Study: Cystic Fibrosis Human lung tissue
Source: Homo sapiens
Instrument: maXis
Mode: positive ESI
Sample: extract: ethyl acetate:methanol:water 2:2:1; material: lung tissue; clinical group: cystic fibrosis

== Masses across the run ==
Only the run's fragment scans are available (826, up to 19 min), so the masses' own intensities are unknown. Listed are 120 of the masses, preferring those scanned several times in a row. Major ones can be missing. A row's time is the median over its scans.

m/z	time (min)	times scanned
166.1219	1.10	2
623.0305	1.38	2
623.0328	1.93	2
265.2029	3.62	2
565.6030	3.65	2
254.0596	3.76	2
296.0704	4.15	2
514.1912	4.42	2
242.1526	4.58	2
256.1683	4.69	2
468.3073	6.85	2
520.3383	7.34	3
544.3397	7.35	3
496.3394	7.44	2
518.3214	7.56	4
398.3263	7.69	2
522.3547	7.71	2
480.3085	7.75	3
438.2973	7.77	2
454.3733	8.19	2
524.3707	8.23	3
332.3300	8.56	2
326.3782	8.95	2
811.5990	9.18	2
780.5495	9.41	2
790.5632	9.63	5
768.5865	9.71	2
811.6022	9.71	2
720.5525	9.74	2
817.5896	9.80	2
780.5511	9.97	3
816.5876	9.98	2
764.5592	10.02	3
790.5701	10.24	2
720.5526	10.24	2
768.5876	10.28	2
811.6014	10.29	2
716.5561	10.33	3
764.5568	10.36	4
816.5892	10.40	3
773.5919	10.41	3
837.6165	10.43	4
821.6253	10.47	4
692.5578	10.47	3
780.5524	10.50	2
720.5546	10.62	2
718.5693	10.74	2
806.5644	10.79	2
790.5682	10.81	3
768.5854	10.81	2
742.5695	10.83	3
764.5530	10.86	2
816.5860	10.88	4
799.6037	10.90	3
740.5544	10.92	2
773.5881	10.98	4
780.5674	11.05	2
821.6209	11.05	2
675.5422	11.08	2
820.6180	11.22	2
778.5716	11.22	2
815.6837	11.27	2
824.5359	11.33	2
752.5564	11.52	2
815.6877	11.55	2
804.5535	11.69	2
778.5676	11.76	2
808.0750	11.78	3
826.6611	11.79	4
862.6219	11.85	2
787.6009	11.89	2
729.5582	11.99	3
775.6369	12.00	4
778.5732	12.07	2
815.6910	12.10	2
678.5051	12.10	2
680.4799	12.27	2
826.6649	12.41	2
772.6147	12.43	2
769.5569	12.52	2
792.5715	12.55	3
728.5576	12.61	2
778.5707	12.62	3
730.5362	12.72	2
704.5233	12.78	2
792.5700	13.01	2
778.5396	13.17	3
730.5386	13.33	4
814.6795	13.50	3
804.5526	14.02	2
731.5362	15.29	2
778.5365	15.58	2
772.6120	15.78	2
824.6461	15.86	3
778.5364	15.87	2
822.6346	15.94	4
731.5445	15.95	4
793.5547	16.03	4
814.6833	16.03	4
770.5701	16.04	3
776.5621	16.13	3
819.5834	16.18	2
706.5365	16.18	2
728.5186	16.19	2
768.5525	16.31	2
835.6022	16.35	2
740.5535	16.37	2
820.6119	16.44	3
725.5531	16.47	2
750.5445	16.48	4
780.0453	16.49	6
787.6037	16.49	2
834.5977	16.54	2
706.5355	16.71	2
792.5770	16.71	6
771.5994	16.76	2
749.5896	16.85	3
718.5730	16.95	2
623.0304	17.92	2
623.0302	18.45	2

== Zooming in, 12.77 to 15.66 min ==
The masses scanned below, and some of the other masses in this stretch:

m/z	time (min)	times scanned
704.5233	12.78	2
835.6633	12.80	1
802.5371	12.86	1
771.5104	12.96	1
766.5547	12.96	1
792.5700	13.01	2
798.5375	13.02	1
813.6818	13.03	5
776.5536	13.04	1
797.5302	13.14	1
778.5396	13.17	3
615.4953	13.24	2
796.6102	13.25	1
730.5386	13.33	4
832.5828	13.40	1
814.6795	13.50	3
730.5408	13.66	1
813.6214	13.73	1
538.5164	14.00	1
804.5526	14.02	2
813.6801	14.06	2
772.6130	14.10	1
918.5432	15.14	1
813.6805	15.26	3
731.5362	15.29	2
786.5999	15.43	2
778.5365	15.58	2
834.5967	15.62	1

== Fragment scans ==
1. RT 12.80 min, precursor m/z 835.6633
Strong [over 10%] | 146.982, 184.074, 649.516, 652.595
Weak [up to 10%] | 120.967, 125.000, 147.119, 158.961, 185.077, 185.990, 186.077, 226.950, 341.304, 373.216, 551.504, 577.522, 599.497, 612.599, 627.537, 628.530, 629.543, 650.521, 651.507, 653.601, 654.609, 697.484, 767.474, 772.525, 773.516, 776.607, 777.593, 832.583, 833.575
Best ion formula, uncertain: C47H93N2NaO6P+. This ion alone may not settle the call.

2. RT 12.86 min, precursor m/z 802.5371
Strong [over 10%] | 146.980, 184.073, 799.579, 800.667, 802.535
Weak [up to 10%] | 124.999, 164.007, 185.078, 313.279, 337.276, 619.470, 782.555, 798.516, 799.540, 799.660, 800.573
Best ion formula, uncertain: C44H78NNaO8P+. Class: Glycerophospholipids.

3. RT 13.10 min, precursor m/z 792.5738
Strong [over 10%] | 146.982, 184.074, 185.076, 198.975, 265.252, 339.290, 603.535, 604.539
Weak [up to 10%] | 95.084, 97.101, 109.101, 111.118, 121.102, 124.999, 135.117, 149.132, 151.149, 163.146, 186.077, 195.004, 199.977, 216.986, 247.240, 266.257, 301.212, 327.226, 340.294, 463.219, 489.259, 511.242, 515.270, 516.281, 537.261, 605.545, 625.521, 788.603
The ion is C42H83NO10P+. Class: Glycerophospholipids.
Peak assignments:
- 605.545 C39H73O4+
- 603.535 C39H71O4+
- 339.290 C21H39O3+
- 265.252 C18H33O+
- 247.240 C18H31+
- 195.004 C5H8O6P+
- 135.117 C10H15+
- 121.102 C9H13+
- 109.101 C8H13+
- 95.084 C7H11+

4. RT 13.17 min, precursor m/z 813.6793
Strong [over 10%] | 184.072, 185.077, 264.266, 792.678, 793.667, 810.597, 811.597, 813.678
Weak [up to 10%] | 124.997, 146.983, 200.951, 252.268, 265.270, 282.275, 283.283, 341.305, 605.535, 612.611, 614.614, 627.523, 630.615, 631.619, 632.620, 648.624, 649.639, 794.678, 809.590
A weak lead: SM 42:2;O2, C47H93N2O6P, [M+H]+.

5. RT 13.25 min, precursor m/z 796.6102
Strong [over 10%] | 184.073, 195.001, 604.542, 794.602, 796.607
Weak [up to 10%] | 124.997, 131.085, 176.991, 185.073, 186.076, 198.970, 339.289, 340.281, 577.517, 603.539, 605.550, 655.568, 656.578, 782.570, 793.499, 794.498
Best ion formula, uncertain: C46H85NO7P+. What was isolated is the M+2 isotope of that ion.

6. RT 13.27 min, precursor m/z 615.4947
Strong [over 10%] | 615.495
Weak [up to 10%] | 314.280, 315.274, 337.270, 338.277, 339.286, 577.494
Best ion formula, uncertain: C37H68NaO5+.
Peak assignments:
- 615.495 C37H68NaO5+ (precursor)
- 339.286 C19H40NaO3+
- 337.270 C19H38NaO3+

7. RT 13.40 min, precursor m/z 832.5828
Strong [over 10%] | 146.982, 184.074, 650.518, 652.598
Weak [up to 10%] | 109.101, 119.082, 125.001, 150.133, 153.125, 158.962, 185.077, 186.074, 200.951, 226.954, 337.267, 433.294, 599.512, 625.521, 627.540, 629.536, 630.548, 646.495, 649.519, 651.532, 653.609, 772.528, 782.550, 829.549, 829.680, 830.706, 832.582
C48H83NO8P+; most likely C48H82NO8P as [M+H]+. No structure assigned. Class: Glycerophospholipids.
Peak assignments:
- 832.582 C48H83NO8P+ (precursor)
- 772.528 C45H75NO7P+
- 646.495 C39H69NO4P+
- 625.521 C41H69O4+
- 599.512 C36H72O4P+
- 109.101 C8H13+

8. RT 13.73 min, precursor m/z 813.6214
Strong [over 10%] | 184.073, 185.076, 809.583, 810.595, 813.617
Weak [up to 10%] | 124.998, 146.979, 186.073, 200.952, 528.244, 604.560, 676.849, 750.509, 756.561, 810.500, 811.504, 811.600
Probably PC 38:3, C46H86NO8P, as [M+H]+. What was isolated is the M+1 isotope of that ion.

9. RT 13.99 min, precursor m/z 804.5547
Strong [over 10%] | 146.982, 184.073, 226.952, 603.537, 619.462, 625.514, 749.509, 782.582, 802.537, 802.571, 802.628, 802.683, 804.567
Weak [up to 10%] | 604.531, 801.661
The ion is C46H79NO8P+. A better scan would help confirm this.

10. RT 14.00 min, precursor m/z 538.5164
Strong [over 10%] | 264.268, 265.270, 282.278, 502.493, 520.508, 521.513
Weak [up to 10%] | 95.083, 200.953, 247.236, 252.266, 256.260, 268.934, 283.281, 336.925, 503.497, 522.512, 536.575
The fragments point to ceramide: Cer 18:1;O2/16:0, C34H67NO3, [M+H]+.
Peak assignments:
- 520.508 C34H66NO2+
- 282.278 C18H36NO+
- 264.268 C18H34N+

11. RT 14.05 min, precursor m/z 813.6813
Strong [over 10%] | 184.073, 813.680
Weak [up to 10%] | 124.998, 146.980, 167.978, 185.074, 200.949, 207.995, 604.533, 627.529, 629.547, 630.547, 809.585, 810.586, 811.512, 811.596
Probably SM 42:2;O2, C47H93N2O6P, as [M+H]+.

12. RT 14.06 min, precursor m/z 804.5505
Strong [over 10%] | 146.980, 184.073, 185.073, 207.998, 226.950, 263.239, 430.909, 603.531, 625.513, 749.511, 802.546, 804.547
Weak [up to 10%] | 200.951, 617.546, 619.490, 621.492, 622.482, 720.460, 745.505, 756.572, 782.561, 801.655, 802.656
The ion is C46H79NO8P+. A better scan would help confirm this.

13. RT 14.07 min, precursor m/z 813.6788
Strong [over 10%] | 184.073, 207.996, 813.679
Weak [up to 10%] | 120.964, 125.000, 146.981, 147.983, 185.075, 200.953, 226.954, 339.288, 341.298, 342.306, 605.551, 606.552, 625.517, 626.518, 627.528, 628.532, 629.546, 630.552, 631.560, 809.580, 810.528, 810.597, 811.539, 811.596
C47H94N2O6P+; most likely C47H93N2O6P as [M+H]+. No structure assigned. Class: Sphingolipids.

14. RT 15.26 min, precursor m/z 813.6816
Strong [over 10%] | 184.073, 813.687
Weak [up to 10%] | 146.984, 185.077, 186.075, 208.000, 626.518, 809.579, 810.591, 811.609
C47H94N2O6P+; most likely C47H93N2O6P as [M+H]+. No structure assigned.
Peak assignments:
- 813.687 C47H94N2O6P+ (precursor)
- 208.000 C5H7NO6P+

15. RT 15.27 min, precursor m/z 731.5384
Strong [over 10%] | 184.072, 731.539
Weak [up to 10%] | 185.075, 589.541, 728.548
Probably PC 32:2, C40H76NO8P, as [M+H]+. What was isolated is the M+1 isotope of that ion.

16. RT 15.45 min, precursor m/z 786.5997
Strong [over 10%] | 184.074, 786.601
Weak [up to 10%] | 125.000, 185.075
[M+H]+ of PC 36:2, C44H84NO8P (rule-based lipid annotation).

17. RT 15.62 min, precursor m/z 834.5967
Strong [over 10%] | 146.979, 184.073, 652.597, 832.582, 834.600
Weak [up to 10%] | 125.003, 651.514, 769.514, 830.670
[M+H]+ of PC 40:6, C48H84NO8P.

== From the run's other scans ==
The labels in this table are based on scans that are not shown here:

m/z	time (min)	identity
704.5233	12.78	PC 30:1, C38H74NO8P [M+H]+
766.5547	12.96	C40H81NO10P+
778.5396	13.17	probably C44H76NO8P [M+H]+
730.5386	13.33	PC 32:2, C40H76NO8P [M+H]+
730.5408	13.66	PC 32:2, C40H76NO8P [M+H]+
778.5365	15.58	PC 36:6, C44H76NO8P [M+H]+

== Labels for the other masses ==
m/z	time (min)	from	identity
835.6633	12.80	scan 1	tentatively C47H93N2NaO6P+
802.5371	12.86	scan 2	tentatively C44H78NNaO8P+
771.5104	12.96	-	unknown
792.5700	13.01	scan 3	C42H83NO10P+
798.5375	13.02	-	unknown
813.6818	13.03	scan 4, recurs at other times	tentatively SM 42:2;O2, C47H93N2O6P [M+H]+ (perhaps background, or a peak's tail)
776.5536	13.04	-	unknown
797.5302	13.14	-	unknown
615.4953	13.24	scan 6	tentatively C37H68NaO5+
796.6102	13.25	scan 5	perhaps an isotope peak of C46H85NO7P+
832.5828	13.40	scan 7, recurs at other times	probably C48H82NO8P [M+H]+ (perhaps background, or a peak's tail)
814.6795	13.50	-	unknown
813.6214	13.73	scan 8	perhaps an isotope peak of C46H87NO8P+
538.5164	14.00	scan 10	Cer 18:1;O2/16:0, C34H67NO3 [M+H]+
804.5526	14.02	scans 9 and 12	probably C46H79NO8P+
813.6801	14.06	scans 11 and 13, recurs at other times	likely SM 42:2;O2, C47H93N2O6P [M+H]+ (perhaps background, or a peak's tail)
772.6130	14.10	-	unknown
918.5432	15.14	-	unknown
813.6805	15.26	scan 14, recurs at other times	probably C47H93N2O6P [M+H]+ (perhaps background, or a peak's tail)
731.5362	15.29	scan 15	perhaps an isotope peak of C40H77NO8P+
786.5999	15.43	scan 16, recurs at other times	PC 36:2, C44H84NO8P [M+H]+ (perhaps background, or a peak's tail)
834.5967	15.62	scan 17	PC 40:6, C48H84NO8P [M+H]+